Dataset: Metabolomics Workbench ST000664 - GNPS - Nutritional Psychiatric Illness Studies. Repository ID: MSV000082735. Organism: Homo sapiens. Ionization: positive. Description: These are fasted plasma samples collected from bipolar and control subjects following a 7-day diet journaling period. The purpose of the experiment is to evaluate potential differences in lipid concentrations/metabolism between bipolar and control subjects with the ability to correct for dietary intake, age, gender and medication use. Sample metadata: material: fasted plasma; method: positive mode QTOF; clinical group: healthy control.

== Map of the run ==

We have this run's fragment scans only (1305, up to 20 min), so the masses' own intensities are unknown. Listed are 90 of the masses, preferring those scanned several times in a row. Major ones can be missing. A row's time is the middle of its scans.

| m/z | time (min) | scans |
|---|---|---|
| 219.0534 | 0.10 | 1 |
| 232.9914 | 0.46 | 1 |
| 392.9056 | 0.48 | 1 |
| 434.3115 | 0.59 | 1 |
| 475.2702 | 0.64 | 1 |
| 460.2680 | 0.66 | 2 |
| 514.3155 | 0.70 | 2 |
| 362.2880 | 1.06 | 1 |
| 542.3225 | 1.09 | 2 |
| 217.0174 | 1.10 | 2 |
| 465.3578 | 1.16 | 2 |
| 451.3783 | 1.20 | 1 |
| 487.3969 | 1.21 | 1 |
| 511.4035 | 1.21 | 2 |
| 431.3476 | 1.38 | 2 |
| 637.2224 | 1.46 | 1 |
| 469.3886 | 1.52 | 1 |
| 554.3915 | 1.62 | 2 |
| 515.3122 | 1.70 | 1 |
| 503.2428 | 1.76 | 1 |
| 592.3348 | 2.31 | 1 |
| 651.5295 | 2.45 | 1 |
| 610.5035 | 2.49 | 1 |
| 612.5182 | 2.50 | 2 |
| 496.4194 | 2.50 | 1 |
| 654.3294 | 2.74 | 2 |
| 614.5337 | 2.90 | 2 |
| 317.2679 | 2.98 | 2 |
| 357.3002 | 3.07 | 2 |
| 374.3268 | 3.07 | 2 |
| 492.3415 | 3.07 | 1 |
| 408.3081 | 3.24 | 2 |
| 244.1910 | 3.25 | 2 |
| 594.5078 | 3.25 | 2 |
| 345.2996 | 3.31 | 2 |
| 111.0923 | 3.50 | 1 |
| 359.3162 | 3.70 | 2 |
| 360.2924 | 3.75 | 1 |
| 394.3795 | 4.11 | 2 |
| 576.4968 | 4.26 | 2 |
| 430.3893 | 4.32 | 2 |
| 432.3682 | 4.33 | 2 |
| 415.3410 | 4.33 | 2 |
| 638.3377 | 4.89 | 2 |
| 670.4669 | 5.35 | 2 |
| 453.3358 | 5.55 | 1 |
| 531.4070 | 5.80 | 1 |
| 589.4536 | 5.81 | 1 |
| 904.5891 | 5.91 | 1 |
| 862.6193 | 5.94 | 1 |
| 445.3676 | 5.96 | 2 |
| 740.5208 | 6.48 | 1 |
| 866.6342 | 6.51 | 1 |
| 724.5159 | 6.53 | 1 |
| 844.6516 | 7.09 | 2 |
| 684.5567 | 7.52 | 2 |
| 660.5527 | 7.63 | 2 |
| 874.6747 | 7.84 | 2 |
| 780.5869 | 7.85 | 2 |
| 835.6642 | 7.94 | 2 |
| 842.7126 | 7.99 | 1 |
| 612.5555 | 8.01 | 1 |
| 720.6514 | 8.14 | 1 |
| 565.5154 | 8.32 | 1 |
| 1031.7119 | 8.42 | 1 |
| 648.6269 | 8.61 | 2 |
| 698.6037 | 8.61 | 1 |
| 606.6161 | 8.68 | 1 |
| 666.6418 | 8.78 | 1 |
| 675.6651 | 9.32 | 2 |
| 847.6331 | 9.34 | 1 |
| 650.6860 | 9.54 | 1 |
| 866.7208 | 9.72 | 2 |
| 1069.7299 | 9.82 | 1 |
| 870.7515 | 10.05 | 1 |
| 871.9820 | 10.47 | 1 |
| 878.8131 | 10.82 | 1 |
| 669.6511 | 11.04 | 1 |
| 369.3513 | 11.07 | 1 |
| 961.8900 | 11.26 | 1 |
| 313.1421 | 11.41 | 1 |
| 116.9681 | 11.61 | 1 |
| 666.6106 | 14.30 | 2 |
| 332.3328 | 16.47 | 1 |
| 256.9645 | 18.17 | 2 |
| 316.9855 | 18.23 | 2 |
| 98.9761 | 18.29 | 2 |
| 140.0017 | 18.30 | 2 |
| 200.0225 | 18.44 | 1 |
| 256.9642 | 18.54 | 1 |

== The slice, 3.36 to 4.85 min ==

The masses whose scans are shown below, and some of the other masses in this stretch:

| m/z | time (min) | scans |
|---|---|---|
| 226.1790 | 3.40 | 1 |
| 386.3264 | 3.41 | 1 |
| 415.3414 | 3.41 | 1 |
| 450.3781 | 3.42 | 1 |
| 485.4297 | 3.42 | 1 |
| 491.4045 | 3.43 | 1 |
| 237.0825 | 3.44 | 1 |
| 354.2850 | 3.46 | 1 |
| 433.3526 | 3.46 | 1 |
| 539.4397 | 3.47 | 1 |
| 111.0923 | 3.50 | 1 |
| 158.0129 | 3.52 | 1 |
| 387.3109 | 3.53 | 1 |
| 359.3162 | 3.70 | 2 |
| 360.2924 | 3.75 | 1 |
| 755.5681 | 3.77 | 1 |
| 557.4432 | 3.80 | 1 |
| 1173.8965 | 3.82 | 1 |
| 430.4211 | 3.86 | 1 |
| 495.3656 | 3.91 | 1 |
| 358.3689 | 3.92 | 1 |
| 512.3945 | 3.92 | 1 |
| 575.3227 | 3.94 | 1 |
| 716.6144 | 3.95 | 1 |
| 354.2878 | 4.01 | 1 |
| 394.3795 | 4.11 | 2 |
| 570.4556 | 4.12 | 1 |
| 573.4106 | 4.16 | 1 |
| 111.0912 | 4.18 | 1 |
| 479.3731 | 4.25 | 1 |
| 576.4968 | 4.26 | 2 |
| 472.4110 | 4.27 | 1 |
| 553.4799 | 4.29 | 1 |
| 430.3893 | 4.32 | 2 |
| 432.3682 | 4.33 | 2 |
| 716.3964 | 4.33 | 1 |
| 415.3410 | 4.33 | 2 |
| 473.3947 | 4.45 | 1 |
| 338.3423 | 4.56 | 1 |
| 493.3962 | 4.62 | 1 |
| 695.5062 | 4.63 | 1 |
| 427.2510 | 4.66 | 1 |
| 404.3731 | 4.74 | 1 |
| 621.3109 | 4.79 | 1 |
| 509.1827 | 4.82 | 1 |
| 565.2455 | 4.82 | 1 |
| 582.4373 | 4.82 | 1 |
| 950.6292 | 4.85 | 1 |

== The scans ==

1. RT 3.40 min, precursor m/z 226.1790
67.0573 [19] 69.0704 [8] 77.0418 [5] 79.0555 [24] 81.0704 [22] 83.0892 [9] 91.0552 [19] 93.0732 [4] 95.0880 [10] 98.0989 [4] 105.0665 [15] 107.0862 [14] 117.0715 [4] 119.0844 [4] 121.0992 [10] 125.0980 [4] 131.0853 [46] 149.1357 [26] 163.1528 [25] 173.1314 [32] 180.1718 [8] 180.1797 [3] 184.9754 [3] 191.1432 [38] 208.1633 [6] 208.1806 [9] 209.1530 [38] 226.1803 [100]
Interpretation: The ion is C13H24NO2+. A better scan would help confirm this.

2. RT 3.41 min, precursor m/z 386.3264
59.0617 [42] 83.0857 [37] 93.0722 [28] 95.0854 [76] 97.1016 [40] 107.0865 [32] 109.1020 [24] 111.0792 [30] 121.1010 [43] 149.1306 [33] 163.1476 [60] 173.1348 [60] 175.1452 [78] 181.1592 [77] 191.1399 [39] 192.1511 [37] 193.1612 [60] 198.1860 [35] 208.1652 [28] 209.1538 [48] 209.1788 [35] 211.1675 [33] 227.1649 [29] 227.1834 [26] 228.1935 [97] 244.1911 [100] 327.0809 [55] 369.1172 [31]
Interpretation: Ion formula probably C22H44NO4+. A better scan would help confirm this.

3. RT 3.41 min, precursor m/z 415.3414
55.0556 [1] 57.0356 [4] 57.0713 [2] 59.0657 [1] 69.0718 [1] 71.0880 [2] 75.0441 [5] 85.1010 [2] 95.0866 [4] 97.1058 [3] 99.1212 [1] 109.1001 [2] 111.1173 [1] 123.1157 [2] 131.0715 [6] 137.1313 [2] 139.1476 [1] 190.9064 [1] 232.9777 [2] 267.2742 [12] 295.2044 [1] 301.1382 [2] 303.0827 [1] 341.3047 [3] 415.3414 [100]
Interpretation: Ion formula probably C24H47O5+. A better scan would help confirm this.

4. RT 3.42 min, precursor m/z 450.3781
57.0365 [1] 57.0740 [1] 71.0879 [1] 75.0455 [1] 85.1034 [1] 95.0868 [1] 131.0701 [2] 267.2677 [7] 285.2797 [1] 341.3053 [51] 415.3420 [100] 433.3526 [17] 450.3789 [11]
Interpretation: Assigned ions: 433.3526 C24H49O6+, 415.3420 C24H47O5+, 341.3053 C21H41O3+. [M+NH4]+ of C24H48O6; a weak lead is 3-(2,3-Dihydroxypropoxy)-2-hydroxypropyl stearate, CCCCCCCCCCCCCCCCCC(=O)OCC(O)COCC(O)CO or something close to it. Likely class: Glycerolipids.

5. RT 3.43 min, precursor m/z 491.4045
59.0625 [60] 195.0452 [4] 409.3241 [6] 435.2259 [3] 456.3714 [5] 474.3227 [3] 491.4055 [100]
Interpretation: The ion is C26H55N2O6+. Another ion of the same compound would help confirm this.

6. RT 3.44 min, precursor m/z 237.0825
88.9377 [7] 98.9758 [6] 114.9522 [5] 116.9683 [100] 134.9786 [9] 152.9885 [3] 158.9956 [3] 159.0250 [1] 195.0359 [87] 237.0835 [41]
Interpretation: Reads as inorganic or metal-containing ion.

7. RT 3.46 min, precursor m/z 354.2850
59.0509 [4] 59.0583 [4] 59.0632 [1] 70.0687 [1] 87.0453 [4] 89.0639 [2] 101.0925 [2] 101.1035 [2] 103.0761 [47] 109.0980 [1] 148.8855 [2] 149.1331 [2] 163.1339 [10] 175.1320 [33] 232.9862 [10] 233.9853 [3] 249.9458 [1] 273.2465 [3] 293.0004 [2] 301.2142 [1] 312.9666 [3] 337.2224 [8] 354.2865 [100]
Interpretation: Tentatively CCCCOCCOCCOCOCCOCCOCCCC (C17H36O6, [M+NH4]+). A better scan would help confirm this.
Structure candidates for C17H36O6 [M+NH4]+, most likely first:
  CCCCOCCOCCOCOCCOCCOCCCC: 0.54
  not listed: 0.46

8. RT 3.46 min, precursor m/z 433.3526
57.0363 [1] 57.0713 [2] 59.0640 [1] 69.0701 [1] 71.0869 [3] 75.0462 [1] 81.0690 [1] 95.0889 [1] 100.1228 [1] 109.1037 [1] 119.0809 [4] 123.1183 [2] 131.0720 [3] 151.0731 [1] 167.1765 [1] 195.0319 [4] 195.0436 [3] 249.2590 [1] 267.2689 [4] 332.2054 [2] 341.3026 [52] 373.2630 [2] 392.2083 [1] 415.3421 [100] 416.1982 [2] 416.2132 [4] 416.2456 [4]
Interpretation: Elutes with scan 4, and together they fit one molecule, C24H48O6, as [M+NH4]+ there and [M+H]+ here. So this ion is probably C24H49O6+.

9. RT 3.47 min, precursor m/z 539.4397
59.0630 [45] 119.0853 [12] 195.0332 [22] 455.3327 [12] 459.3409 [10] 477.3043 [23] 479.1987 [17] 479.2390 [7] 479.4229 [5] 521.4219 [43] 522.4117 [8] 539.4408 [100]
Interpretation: Precursor loses C2H4O2 to 479.4229. By mass alone: 119.0853 C9H11+.

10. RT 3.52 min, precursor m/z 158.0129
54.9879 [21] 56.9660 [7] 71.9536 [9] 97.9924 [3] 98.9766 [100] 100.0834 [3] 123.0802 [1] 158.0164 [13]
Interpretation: Reads as inorganic or metal-containing ion.

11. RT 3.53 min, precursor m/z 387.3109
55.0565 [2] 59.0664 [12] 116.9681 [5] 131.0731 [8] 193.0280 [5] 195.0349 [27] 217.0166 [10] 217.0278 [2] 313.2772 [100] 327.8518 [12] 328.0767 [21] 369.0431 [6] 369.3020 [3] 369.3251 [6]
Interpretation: Ion formula probably C22H43O5+. A better scan would help confirm this.

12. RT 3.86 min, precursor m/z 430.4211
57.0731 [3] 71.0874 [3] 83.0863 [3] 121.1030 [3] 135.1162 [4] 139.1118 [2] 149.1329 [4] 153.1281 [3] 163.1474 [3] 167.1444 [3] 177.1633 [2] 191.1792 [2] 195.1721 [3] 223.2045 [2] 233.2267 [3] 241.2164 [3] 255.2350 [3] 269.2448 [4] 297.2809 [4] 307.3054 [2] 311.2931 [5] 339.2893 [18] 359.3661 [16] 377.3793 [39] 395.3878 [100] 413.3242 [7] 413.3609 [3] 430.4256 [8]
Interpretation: Assigned product ions: 395.3878 C26H51O2+, 377.3793 C26H49O+, 359.3661 C26H47+. C26H56NO3+; most likely C26H52O3 as [M+NH4]+. No structure assigned.
Structure candidates for C26H52O3 [M+NH4]+, most likely first:
  16-hydroxyhexacosanoic acid, CCCCCCCCCCC(O)CCCCCCCCCCCCCCC(=O)O: 0.05
  17-hydroxyhexacosanoic acid, CCCCCCCCCC(O)CCCCCCCCCCCCCCCC(=O)O: 0.04
  15-hydroxyhexacosanoic acid, CCCCCCCCCCCC(O)CCCCCCCCCCCCCC(=O)O: 0.04
  14-hydroxyhexacosanoic acid, CCCCCCCCCCCCC(O)CCCCCCCCCCCCC(=O)O: 0.04
  20-hydroxyhexacosanoic acid, CCCCCCC(O)CCCCCCCCCCCCCCCCCCC(=O)O: 0.04
  not listed: 0.79

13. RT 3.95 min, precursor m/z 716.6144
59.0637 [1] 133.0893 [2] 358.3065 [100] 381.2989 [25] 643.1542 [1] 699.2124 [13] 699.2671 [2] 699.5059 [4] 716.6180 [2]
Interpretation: Ranked ion formulas (unconfirmed): C45H82NO5+ 0.25.

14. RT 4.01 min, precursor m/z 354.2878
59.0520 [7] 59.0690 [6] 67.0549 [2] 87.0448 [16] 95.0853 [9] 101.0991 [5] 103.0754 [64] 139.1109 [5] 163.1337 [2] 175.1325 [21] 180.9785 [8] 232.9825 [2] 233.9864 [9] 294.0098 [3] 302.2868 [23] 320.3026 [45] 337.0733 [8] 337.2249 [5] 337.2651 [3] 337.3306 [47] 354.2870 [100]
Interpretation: Precursor loses H2S to 320.3026. By mass alone: 95.0853 C7H11+, 87.0448 C4H7O2+.

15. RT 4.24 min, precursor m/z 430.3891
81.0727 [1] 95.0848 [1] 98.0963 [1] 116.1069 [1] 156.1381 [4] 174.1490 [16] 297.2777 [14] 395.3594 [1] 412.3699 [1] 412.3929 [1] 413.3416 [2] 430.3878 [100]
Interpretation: C25H52NO4+; most likely C25H51NO4 as [M+H]+. No structure assigned.
Structure candidates for C25H51NO4 [M+H]+, most likely first:
  CCCCCCCCCCCCCCCC(=O)OC(C)CN(CC(C)O)CC(C)O (in silico): 0.17
  not listed: 0.83

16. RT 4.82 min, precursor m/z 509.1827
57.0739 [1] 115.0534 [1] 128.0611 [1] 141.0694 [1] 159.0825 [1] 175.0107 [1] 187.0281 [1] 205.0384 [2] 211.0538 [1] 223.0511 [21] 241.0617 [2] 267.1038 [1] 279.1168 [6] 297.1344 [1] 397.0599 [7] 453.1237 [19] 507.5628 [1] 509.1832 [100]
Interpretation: Reads as metal adduct ion.

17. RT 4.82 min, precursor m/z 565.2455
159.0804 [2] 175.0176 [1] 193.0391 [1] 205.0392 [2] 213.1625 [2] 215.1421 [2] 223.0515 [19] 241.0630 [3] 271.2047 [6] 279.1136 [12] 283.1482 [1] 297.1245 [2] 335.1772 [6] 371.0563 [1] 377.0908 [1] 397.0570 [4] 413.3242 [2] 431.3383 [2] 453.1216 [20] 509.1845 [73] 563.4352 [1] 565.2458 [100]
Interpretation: Fragments: 509.1845 C25H35O7P2+, 453.1216 C21H27O7P2+, 271.2047 C19H27O+, 223.0515 C11H12O3P+. Ion formula probably C29H43O7P2+.

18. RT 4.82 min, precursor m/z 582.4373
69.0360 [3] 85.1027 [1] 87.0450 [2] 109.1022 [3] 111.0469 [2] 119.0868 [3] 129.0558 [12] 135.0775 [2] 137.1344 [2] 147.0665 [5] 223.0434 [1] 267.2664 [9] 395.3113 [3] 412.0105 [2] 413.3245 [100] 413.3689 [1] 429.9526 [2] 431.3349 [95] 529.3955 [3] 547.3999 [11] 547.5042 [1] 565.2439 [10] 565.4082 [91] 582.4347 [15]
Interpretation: Ion formula probably C33H60NO7+.

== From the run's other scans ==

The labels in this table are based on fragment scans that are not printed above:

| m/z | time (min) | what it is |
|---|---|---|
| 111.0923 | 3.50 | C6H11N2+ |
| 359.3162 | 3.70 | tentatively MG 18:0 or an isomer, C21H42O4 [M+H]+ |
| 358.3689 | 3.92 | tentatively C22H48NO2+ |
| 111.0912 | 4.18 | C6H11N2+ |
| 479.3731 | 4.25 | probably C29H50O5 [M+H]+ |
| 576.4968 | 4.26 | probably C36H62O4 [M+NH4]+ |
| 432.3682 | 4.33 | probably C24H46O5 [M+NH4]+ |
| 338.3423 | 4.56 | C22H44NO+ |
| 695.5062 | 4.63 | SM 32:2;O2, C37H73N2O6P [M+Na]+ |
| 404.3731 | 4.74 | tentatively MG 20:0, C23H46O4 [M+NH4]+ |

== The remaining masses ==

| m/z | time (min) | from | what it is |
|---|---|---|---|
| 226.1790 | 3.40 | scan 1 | probably C13H24NO2+ |
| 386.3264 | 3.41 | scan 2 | tentatively C22H44NO4+ |
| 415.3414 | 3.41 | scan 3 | tentatively C24H47O5+ |
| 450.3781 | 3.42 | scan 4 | tentatively 3-(2,3-Dihydroxypropoxy)-2-hydroxypropyl stearate or an isomer, C24H48O6 [M+NH4]+, usually a lab contaminant |
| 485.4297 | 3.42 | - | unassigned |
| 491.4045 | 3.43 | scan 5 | probably C26H55N2O6+ |
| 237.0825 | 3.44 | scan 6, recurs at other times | probably an inorganic or metal-containing ion (perhaps background, or a peak's tail) |
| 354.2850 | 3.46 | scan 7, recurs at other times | tentatively CCCCOCCOCCOCOCCOCCOCCCC, C17H36O6 [M+NH4]+, usually a lab contaminant (perhaps background, or a peak's tail) |
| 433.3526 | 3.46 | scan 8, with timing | probably [M+H]+ of the molecule that gives 450.3781 (C24H48O6), usually a lab contaminant |
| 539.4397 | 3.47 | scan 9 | unassigned |
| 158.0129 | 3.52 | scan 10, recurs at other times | probably an inorganic or metal-containing ion (perhaps background, or a peak's tail) |
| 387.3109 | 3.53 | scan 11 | tentatively C22H43O5+ |
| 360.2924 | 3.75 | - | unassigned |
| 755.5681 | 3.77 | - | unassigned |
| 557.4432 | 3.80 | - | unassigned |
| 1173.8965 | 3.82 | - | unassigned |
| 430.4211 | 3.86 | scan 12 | probably C26H52O3 [M+NH4]+ |
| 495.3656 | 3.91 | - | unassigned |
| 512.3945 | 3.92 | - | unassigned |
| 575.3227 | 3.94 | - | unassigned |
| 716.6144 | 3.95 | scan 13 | unassigned |
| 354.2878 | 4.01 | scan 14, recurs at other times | unassigned (perhaps background, or a peak's tail) |
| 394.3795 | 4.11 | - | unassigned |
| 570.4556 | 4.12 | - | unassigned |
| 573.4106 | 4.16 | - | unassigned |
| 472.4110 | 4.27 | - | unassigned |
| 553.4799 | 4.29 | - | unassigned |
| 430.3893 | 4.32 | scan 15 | probably C25H51NO4 [M+H]+ |
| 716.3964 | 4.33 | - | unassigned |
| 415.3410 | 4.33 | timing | probably [M+H]+ of the molecule that gives 432.3682 (C24H46O5) |
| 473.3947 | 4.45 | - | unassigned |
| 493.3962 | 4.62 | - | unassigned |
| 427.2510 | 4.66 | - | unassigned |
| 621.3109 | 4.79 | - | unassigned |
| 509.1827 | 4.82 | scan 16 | probably a metal adduct ion |
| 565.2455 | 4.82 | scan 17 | tentatively C29H43O7P2+ |
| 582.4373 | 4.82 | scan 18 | tentatively C33H60NO7+ |
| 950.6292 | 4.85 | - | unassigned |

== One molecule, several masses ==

- At 3.42 min, 2 masses probably come from one molecule, tentatively 3-(2,3-Dihydroxypropoxy)-2-hydroxypropyl stearate or an isomer (C24H48O6), usually a lab contaminant: 450.3781 [M+NH4]+ and 433.3526 [M+H]+.
- At 4.33 min, 2 masses probably come from one molecule, C24H46O5: 432.3682 [M+NH4]+ and 415.3410 [M+H]+.